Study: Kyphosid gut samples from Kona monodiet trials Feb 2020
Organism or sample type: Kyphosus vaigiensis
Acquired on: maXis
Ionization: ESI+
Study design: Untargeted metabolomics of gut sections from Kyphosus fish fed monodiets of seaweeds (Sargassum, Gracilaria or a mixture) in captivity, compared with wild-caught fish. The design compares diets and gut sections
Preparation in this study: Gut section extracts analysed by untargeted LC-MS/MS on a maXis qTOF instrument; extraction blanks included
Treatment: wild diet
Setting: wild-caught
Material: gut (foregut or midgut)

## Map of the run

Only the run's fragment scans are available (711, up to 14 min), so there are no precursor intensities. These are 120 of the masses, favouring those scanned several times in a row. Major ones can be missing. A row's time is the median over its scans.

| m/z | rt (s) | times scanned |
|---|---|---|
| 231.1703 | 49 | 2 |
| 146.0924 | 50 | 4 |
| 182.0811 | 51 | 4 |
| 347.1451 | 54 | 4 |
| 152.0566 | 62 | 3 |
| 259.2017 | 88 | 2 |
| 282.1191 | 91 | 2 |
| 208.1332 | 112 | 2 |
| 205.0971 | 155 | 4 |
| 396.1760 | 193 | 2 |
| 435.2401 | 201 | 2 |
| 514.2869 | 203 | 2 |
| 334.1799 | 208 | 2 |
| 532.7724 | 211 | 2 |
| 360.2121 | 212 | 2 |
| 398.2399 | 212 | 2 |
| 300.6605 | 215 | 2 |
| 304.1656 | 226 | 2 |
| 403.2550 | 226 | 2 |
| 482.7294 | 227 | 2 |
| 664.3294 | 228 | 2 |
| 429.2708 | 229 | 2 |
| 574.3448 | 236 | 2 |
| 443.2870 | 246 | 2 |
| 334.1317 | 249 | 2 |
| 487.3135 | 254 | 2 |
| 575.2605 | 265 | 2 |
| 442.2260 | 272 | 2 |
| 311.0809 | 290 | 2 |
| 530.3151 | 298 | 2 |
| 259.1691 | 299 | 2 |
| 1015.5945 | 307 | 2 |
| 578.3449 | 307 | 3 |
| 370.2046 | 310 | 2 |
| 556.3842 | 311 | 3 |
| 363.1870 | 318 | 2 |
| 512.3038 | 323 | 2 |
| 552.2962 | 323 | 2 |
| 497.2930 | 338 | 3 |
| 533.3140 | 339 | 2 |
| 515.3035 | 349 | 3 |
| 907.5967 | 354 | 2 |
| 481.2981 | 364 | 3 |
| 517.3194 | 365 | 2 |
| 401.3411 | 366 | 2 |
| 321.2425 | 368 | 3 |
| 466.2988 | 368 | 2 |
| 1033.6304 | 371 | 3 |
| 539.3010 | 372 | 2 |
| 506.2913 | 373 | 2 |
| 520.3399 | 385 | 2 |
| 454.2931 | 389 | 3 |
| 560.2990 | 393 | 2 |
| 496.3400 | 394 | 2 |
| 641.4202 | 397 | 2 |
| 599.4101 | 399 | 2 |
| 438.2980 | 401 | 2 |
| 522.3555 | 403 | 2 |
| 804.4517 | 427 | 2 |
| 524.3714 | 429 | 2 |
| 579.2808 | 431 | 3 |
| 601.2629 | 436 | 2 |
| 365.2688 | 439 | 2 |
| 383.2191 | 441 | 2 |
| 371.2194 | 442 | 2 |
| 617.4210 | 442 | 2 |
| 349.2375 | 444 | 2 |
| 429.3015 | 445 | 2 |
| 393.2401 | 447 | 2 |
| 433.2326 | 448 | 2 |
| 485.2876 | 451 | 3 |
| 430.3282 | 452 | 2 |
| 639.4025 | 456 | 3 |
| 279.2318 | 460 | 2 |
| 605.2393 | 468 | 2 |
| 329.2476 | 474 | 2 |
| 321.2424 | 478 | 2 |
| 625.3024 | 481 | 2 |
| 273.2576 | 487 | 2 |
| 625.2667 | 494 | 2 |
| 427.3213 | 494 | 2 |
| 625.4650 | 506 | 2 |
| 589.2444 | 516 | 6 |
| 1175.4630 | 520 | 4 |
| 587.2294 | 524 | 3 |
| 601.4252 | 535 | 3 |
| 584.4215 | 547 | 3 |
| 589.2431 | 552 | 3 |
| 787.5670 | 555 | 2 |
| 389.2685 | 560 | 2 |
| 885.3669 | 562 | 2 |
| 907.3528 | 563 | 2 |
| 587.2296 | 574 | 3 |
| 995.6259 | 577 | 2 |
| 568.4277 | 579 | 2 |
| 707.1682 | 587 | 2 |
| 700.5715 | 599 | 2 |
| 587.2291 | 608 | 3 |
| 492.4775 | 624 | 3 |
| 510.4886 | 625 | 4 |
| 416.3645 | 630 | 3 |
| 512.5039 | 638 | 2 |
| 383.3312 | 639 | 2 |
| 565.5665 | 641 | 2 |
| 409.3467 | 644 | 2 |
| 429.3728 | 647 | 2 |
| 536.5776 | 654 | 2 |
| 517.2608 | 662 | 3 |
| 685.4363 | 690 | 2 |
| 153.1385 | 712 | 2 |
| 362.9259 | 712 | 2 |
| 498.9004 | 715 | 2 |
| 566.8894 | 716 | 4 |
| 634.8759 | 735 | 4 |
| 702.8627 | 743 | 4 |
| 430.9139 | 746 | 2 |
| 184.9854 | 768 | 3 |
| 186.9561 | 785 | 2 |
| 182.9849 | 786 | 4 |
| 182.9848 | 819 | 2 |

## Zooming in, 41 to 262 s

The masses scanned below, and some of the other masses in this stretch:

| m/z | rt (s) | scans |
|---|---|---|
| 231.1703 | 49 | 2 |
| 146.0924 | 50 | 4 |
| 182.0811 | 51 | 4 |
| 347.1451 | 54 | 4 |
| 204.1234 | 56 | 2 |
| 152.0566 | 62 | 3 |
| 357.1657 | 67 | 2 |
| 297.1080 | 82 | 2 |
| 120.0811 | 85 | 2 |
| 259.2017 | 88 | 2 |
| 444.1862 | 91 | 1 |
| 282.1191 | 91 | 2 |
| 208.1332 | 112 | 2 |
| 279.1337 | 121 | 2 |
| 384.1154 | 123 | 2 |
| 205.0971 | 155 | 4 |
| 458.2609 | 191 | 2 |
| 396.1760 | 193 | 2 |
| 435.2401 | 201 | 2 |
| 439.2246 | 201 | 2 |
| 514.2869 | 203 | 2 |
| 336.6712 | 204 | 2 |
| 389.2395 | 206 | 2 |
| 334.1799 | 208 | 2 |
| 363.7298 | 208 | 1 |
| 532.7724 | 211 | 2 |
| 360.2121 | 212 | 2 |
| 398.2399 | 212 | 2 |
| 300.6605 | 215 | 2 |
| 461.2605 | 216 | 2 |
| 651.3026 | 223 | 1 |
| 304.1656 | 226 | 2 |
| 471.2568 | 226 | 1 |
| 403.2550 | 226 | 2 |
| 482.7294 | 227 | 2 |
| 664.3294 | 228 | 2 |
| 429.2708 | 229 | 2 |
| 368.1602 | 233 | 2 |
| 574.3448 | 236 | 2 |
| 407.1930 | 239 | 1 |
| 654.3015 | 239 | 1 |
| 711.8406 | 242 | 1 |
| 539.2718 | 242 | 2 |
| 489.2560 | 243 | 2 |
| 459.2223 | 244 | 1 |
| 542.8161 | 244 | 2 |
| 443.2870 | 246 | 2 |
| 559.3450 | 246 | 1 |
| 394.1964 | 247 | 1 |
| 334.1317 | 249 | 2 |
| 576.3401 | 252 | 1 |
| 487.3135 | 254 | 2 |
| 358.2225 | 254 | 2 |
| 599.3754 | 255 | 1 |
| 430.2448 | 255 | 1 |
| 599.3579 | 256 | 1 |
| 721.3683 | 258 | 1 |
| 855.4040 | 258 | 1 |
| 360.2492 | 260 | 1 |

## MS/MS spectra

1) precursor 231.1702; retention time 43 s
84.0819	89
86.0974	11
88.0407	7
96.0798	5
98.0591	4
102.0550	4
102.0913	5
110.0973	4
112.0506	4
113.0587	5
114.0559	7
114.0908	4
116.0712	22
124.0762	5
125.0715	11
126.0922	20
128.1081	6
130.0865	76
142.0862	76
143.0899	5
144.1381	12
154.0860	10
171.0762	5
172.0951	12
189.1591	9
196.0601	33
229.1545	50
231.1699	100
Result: C11H23N2O3+; most likely C11H22N2O3 as [M+H]+. No structure assigned.
Candidates for C11H22N2O3 [M+H]+, with the chance of each: 14% 2-acetamido-6-(propylamino)hexanoic acid, CCCNCCCCC(NC(C)=O)C(=O)O | 7% 2-acetamido-6-(propan-2-ylamino)hexanoic acid, CC(=O)NC(CCCCNC(C)C)C(=O)O | 79% not listed
Peak assignments: m/z 86.0974 C5H12N+ | m/z 98.0591 C5H8NO+ | m/z 102.0550 C4H8NO2+ | m/z 102.0913 C5H12NO+ | m/z 110.0973 C7H12N+ | m/z 114.0559 C5H8NO2+ | m/z 114.0908 C6H12NO+ | m/z 116.0712 C5H10NO2+ | m/z 124.0762 C7H10NO+ | m/z 125.0715 C6H9N2O+ | m/z 126.0922 C7H12NO+ | m/z 128.1081 C7H14NO+ | m/z 130.0865 C6H12NO2+ | m/z 142.0862 C7H12NO2+ (C4H11NO lost) | m/z 144.1381 C8H18NO+ (C3H5NO2 lost) | m/z 154.0860 C8H12NO2+ | m/z 189.1591 C9H21N2O2+ (C2H2O lost) | m/z 231.1699 C11H23N2O3+ (precursor)

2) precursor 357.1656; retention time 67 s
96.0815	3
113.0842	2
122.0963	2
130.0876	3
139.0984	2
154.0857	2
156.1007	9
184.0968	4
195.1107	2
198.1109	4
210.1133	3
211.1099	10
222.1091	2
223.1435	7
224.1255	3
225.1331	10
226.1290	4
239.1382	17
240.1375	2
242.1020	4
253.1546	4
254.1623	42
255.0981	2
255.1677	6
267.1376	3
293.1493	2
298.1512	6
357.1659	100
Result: Low-mass fragments fit 139.0984 C6H11N4+, 122.0963 C8H12N+.

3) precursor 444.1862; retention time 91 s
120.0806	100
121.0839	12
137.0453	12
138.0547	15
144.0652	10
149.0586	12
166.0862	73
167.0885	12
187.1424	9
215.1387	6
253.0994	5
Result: Precursor loses C12H20O10 to 120.0806. Low-mass fragments fit 144.0652 C6H10NO3+, 138.0547 C7H8NO2+, 120.0806 C8H10N+. Possible markers: 120.0806 (phenylalanine immonium).

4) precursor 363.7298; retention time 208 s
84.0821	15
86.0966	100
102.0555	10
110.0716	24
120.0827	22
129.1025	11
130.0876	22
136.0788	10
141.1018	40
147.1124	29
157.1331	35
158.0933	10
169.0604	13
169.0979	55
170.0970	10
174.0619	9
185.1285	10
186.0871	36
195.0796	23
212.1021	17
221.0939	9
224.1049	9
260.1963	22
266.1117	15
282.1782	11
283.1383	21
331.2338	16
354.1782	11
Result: Low-mass fragments fit 147.1124 C6H15N2O2+, 129.1025 C6H13N2O+, 110.0716 C5H8N3+, 102.0555 C4H8NO2+, 86.0966 C5H12N+. Possible markers: 110.0716 (histidine immonium), 86.0966 (leucine or isoleucine immonium).

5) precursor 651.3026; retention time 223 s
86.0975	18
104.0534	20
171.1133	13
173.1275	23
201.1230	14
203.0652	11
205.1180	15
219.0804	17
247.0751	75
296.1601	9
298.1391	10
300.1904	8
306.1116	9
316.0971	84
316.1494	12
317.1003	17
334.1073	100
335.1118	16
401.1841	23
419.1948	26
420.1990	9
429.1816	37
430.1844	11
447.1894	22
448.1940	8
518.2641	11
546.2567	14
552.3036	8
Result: Best ion formula, uncertain: C26H47N6O11S+.
Peak assignments: m/z 104.0534 C4H10NS+ | m/z 171.1133 C8H15N2O2+ | m/z 201.1230 C9H17N2O3+ | m/z 203.0652 C5H9N5O4+• | m/z 205.1180 C8H17N2O4+ | m/z 296.1601 C14H22N3O4+ | m/z 306.1116 C11H20N3O5S+ | m/z 401.1841 C16H33O9S+ | m/z 429.1816 C18H29N4O6S+ | m/z 447.1894 C17H35O11S+ | m/z 546.2567 C26H36N5O8+ | m/z 552.3036 C26H42N5O8+

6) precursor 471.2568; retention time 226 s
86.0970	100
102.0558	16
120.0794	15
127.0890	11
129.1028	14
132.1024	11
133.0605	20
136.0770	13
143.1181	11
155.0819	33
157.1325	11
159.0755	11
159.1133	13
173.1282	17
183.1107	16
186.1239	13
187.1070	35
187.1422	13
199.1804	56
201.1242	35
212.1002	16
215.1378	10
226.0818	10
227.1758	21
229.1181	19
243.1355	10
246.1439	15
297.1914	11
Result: Low-mass fragments fit 159.1133 C7H15N2O2+, 155.0819 C7H11N2O2+, 143.1181 C7H15N2O+, 132.1024 C6H14NO2+, 129.1028 C6H13N2O+, 86.0970 C5H12N+. Possible markers: 86.0970 (leucine or isoleucine immonium).

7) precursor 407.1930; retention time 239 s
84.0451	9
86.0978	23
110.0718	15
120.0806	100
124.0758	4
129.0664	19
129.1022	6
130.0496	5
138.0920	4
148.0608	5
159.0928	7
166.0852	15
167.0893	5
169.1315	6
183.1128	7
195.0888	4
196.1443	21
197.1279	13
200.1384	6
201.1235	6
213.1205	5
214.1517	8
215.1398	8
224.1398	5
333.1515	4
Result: Best ion formula, uncertain: C19H27N4O6+. Another ion of the same compound would help confirm this.
Peak assignments: m/z 84.0451 C4H6NO+ | m/z 110.0718 C5H8N3+ | m/z 120.0806 C8H10N+ | m/z 129.0664 C5H9N2O2+ | m/z 129.1022 C6H13N2O+ | m/z 130.0496 C5H8NO3+ | m/z 148.0608 C5H10NO4+ | m/z 166.0852 C7H10N4O+• | m/z 183.1128 C9H15N2O2+ | m/z 196.1443 C10H18N3O+ | m/z 197.1279 C10H17N2O2+ | m/z 201.1235 C9H17N2O3+ | m/z 213.1205 C5H17N4O5+ | m/z 215.1398 C10H19N2O3+ | m/z 224.1398 C11H18N3O2+

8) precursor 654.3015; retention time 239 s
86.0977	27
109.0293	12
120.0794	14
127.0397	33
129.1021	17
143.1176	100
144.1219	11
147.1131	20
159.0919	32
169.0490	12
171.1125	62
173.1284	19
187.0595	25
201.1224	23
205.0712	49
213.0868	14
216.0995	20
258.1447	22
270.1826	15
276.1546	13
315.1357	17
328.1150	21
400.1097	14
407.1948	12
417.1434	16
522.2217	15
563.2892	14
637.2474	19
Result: Low-mass fragments fit 173.1284 C8H17N2O2+, 159.0919 C10H11N2+, 147.1131 C6H15N2O2+, 143.1176 C7H15N2O+, 129.1021 C6H13N2O+. Possible markers: 159.0919 (tryptophan immonium).

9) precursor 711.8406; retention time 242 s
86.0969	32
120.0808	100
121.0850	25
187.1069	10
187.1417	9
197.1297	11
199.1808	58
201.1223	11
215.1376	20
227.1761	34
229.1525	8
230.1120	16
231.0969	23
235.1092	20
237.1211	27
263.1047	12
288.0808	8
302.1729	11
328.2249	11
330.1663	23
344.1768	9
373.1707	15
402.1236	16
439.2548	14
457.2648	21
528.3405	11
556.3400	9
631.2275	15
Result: Low-mass fragments fit 120.0808 C8H10N+, 86.0969 C5H12N+. Possible markers: 120.0808 (phenylalanine immonium), 86.0969 (leucine or isoleucine immonium).

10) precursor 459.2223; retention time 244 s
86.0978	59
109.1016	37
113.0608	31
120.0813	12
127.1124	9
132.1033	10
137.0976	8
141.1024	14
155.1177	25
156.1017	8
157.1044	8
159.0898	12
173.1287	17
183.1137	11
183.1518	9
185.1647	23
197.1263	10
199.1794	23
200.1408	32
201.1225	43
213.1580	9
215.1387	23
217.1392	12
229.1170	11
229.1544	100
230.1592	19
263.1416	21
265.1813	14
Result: Low-mass fragments fit 173.1287 C8H17N2O2+, 156.1017 C8H14NO2+, 155.1177 C8H15N2O+, 141.1024 C7H13N2O+, 127.1124 C8H15O+, 120.0813 C8H10N+, 109.1016 C8H13+.

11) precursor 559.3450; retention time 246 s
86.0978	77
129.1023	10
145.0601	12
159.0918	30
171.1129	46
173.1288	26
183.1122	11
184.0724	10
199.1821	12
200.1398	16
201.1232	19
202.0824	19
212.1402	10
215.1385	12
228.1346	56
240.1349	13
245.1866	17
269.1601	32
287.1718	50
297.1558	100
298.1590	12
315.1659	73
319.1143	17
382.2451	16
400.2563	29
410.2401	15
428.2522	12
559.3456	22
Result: C25H47N6O8+; most likely C25H46N6O8 as [M+H]+. No structure assigned.
Peak assignments: m/z 129.1023 C6H13N2O+ | m/z 145.0601 C5H9N2O3+ | m/z 159.0918 C10H11N2+ | m/z 171.1129 C8H15N2O2+ | m/z 173.1288 C8H17N2O2+ | m/z 183.1122 C9H15N2O2+ | m/z 200.1398 C9H18N3O2+ | m/z 201.1232 C9H17N2O3+ | m/z 202.0824 C7H12N3O4+ | m/z 212.1402 C10H18N3O2+ | m/z 215.1385 C10H19N2O3+ | m/z 228.1346 C10H18N3O3+ | m/z 240.1349 C11H18N3O3+ | m/z 245.1866 C12H25N2O3+ | m/z 287.1718 C12H23N4O4+ | m/z 297.1558 C13H21N4O4+ | m/z 315.1659 C13H23N4O5+ | m/z 319.1143 C12H19N2O8+ | m/z 400.2563 C18H34N5O5+ | m/z 410.2401 C19H32N5O5+ | m/z 559.3456 C25H47N6O8+ (precursor)

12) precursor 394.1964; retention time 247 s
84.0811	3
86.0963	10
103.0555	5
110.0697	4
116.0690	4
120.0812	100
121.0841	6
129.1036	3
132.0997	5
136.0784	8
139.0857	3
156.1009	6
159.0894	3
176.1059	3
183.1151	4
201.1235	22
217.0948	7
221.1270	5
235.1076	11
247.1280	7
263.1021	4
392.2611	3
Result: C19H28N3O6+; most likely C19H27N3O6 as [M+H]+. No structure assigned. Class: Polypeptides.
Candidates for C19H27N3O6 [M+H]+, with the chance of each: 19% Phe-Asp-Ile, CCC(C)C(NC(=O)C(CC(=O)O)NC(=O)C(N)Cc1ccccc1)C(=O)O | 13% Phe-Asp-Leu, CC(C)CC(NC(=O)C(CC(=O)O)NC(=O)C(N)Cc1ccccc1)C(=O)O | 68% not listed
Peak assignments: m/z 86.0963 C5H12N+ | m/z 120.0812 C8H10N+ | m/z 201.1235 C9H17N2O3+ | m/z 235.1076 C12H15N2O3+

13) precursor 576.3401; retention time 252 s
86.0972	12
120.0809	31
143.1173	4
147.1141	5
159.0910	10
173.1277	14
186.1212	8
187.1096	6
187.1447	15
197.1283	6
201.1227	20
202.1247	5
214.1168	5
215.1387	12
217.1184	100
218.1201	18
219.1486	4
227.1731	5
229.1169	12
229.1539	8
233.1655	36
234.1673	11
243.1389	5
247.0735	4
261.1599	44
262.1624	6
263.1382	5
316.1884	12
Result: C29H46N5O7+; most likely C29H45N5O7 as [M+H]+. No structure assigned. Class: Polypeptides.
Candidates for C29H45N5O7 [M+H]+, with the chance of each: 9% CCC(C)C(NC(=O)C(N)Cc1ccccc1)C(=O)NC(C(=O)N1CCCC1C(=O)NC(C(=O)O)C(C)O)C(C)C (in silico) | 3% CC(C)CC(NC(=O)C(N)Cc1ccccc1)C(=O)NC(C(=O)N1CCCC1C(=O)NC(C(=O)O)C(C)O)C(C)C (in silico) | 88% not listed
Peak assignments: m/z 86.0972 C5H12N+ | m/z 120.0809 C8H10N+ | m/z 143.1173 C7H15N2O+ | m/z 159.0910 C10H11N2+ | m/z 187.1447 C9H19N2O2+ | m/z 197.1283 C10H17N2O2+ | m/z 201.1227 C9H17N2O3+ | m/z 215.1387 C10H19N2O3+ | m/z 217.1184 C9H17N2O4+ | m/z 229.1169 C8H15N5O3+• | m/z 233.1655 C14H21N2O+ | m/z 243.1389 C16H19O2+ | m/z 261.1599 C15H21N2O2+

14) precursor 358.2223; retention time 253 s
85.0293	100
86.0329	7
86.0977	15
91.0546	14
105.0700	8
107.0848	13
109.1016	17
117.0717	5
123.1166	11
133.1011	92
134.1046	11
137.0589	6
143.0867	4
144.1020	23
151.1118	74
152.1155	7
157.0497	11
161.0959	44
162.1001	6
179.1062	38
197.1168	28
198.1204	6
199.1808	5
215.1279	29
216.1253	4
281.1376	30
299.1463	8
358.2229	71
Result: Lipid: CAR 11:2;O2 (C18H31NO6, [M+H]+).
Peak assignments: m/z 85.0293 C4H5O2+ | m/z 91.0546 C7H7+ | m/z 105.0700 C8H9+ | m/z 107.0848 C8H11+ | m/z 109.1016 C8H13+ | m/z 123.1166 C9H15+ | m/z 133.1011 C10H13+ | m/z 137.0589 C8H9O2+ | m/z 144.1020 C7H14NO2+ | m/z 151.1118 C10H15O+ | m/z 157.0497 C7H9O4+ | m/z 161.0959 C11H13O+ | m/z 179.1062 C11H15O2+ | m/z 197.1168 C11H17O3+ | m/z 215.1279 C11H19O4+ | m/z 281.1376 C15H21O5+ | m/z 358.2229 C18H32NO6+ (precursor)

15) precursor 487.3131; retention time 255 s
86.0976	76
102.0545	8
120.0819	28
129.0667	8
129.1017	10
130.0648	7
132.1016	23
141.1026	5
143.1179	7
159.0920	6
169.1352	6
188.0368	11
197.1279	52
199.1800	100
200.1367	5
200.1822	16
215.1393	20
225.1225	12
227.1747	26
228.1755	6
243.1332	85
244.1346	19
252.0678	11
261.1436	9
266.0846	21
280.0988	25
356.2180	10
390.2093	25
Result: C23H43N4O7+; most likely C23H42N4O7 as [M+H]+. No structure assigned.
Peak assignments: m/z 102.0545 C4H8NO2+ | m/z 129.0667 C5H9N2O2+ | m/z 129.1017 C6H13N2O+ | m/z 130.0648 C9H8N+ | m/z 132.1016 C6H14NO2+ | m/z 141.1026 C7H13N2O+ | m/z 143.1179 C7H15N2O+ | m/z 159.0920 C10H11N2+ | m/z 197.1279 C10H17N2O2+ | m/z 199.1800 C11H23N2O+ | m/z 215.1393 C10H19N2O3+ | m/z 227.1747 C12H23N2O2+ | m/z 243.1332 C11H19N2O4+ | m/z 356.2180 C17H30N3O5+

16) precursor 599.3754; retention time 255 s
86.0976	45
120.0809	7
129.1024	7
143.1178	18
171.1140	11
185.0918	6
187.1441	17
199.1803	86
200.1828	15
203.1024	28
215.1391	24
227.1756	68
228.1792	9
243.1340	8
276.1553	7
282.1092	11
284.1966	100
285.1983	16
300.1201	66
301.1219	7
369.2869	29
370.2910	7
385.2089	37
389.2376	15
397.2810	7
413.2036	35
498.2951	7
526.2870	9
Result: C28H51N6O8+; most likely C28H50N6O8 as [M+H]+. No structure assigned. A better scan would help confirm this.
Peak assignments: m/z 120.0809 C8H10N+ | m/z 129.1024 C6H13N2O+ | m/z 143.1178 C7H15N2O+ | m/z 185.0918 C8H13N2O3+ | m/z 187.1441 C9H19N2O2+ | m/z 199.1803 C11H23N2O+ | m/z 203.1024 C8H15N2O4+ | m/z 215.1391 C10H19N2O3+ | m/z 227.1756 C12H23N2O2+ | m/z 243.1340 C11H19N2O4+ | m/z 276.1553 C11H22N3O5+ | m/z 282.1092 C12H16N3O5+ | m/z 284.1966 C14H26N3O3+ | m/z 300.1201 C12H18N3O6+ | m/z 369.2869 C19H37N4O3+ | m/z 385.2089 C17H29N4O6+ | m/z 413.2036 C18H29N4O7+ | m/z 526.2870 C24H40N5O8+ (C4H11N lost)

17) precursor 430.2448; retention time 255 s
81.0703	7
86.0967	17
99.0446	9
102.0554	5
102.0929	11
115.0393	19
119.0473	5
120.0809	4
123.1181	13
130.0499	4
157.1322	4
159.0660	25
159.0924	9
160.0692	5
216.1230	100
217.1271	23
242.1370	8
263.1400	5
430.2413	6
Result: Likely COC(=O)CCC(=O)OCCN1C(C)(C)CC(OC(=O)CCC(=O)OC)CC1(C)C (C21H35NO8, [M+H]+).
Candidates for C21H35NO8 [M+H]+, with the chance of each: 76% COC(=O)CCC(=O)OCCN1C(C)(C)CC(OC(=O)CCC(=O)OC)CC1(C)C | 24% not listed
Peak assignments: m/z 81.0703 C6H9+ | m/z 86.0967 C5H12N+ | m/z 99.0446 C5H7O2+ | m/z 102.0554 C4H8NO2+ | m/z 115.0393 C5H7O3+ (*C(=O)CCC(=O)OC) | m/z 120.0809 C8H10N+ | m/z 130.0499 C5H8NO3+ | m/z 159.0660 C7H11O4+ (*CCOC(=O)CCC(=O)OC) | m/z 216.1230 C10H18NO4+ | m/z 430.2413 C21H36NO8+ (precursor)

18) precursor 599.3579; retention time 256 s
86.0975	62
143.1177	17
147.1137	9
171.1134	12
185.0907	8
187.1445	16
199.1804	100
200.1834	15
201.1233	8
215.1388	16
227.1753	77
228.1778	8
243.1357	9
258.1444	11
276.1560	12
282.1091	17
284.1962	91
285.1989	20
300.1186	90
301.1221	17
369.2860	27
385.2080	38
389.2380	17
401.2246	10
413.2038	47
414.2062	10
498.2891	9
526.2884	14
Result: Low-mass fragments fit 171.1134 C8H15N2O2+, 143.1177 C7H15N2O+.

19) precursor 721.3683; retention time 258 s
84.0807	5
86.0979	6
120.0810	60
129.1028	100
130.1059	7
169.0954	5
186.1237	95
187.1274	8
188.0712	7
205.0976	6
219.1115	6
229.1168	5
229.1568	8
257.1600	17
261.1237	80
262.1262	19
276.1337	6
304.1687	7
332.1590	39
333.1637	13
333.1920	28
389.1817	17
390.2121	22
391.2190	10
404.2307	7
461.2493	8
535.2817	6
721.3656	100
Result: C36H49N8O8+; most likely C36H48N8O8 as [M+H]+. No structure assigned.
Peak assignments: m/z 84.0807 C5H10N+ | m/z 120.0810 C8H10N+ | m/z 129.1028 C6H13N2O+ | m/z 186.1237 C8H16N3O2+ | m/z 188.0712 C11H10NO2+ | m/z 205.0976 C11H13N2O2+ | m/z 257.1600 C9H19N7O2+• | m/z 261.1237 C14H17N2O3+ | m/z 276.1337 C14H18N3O3+ | m/z 389.1817 C19H25N4O5+ | m/z 390.2121 C18H32NO8+ | m/z 391.2190 C16H31N4O7+ | m/z 535.2817 C31H39N2O6+ | m/z 721.3656 C36H49N8O8+ (precursor)

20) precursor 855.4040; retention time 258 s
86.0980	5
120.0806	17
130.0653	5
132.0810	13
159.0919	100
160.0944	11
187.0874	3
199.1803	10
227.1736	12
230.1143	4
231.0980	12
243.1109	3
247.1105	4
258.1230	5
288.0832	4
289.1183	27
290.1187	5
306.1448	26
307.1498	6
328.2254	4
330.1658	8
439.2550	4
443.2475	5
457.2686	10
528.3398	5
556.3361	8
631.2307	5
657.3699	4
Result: Best ion formula, uncertain: C44H55N8O10+.
Peak assignments: m/z 120.0806 C8H10N+ | m/z 130.0653 C9H8N+ | m/z 132.0810 C9H10N+ | m/z 159.0919 C10H11N2+ | m/z 199.1803 C11H23N2O+ | m/z 227.1736 C8H19N8+ | m/z 231.0980 C9H15N2O5+ | m/z 289.1183 C15H17N2O4+ | m/z 306.1448 C15H20N3O4+ | m/z 330.1658 C14H24N3O6+ | m/z 631.2307 C34H35N2O10+

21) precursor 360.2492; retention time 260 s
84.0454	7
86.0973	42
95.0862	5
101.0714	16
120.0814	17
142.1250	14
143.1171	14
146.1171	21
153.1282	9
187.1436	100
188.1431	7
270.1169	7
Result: C17H34N3O5+; most likely C17H33N3O5 as [M+H]+. No structure assigned.
Peak assignments: m/z 84.0454 C4H6NO+ | m/z 86.0973 C5H12N+ | m/z 95.0862 C7H11+ | m/z 101.0714 C4H9N2O+ | m/z 120.0814 C8H10N+ | m/z 143.1171 C7H15N2O+ | m/z 146.1171 C7H16NO2+ | m/z 153.1282 C10H17O+ | m/z 187.1436 C9H19N2O2+ | m/z 188.1431 C13H18N+

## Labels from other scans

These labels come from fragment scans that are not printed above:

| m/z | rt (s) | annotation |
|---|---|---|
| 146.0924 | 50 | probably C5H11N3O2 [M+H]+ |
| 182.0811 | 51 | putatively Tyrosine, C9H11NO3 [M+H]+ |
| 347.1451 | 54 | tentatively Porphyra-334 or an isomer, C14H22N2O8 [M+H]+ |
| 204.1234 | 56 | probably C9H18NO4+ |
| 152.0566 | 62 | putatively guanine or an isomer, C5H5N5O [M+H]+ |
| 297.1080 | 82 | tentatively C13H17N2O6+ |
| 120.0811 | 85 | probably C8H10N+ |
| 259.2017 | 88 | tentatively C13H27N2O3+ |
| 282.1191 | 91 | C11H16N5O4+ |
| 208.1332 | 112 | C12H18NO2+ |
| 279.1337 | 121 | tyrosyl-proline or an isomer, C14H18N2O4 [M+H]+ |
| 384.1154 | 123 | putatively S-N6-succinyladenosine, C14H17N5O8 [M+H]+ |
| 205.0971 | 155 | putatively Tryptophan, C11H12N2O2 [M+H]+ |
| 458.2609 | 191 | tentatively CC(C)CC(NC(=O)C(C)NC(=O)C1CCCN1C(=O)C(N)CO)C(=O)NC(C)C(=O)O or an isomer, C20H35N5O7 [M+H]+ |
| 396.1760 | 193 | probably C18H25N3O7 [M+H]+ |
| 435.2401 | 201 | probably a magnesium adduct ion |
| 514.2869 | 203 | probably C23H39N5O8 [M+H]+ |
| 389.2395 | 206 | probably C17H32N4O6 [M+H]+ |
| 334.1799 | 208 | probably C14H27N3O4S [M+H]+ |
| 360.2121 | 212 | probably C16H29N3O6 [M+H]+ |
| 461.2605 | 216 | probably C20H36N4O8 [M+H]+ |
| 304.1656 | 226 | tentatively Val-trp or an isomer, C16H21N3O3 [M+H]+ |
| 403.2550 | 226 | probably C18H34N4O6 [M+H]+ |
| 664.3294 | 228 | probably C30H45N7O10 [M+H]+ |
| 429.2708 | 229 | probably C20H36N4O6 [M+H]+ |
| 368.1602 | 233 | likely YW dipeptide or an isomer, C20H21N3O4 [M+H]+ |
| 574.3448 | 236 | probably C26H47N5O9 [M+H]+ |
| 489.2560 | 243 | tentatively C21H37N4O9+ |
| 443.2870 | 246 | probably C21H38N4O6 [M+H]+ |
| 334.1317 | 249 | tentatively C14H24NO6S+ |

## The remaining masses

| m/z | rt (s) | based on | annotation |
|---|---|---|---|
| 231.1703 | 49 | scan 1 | probably C11H22N2O3 [M+H]+ |
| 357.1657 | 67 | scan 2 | unknown |
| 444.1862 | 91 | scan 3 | unknown |
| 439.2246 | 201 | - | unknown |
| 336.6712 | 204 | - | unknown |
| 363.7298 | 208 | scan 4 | unknown |
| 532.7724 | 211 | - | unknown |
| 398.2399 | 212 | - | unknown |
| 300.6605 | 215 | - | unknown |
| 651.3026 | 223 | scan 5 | tentatively C26H47N6O11S+ |
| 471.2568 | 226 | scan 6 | unknown |
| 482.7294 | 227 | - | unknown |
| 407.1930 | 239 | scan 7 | tentatively C19H27N4O6+ |
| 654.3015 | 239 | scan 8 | unknown |
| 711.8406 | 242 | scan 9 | unknown |
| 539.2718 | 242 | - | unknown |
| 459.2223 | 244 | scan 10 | unknown |
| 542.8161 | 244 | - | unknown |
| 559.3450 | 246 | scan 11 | probably C25H46N6O8 [M+H]+ |
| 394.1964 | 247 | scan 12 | probably C19H27N3O6 [M+H]+ |
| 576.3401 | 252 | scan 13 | probably C29H45N5O7 [M+H]+ |
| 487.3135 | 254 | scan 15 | probably C23H42N4O7 [M+H]+ |
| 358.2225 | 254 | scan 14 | CAR 11:2;O2, C18H31NO6 [M+H]+ |
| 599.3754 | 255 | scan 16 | probably C28H50N6O8 [M+H]+ |
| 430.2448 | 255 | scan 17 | likely COC(=O)CCC(=O)OCCN1C(C)(C)CC(OC(=O)CCC(=O)OC)CC1(C)C, C21H35NO8 [M+H]+, usually a lab contaminant |
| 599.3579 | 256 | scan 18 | unknown |
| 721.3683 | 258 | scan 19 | probably C36H48N8O8 [M+H]+ |
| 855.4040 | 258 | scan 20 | tentatively C44H55N8O10+ |
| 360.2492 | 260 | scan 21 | probably C17H33N3O5 [M+H]+ |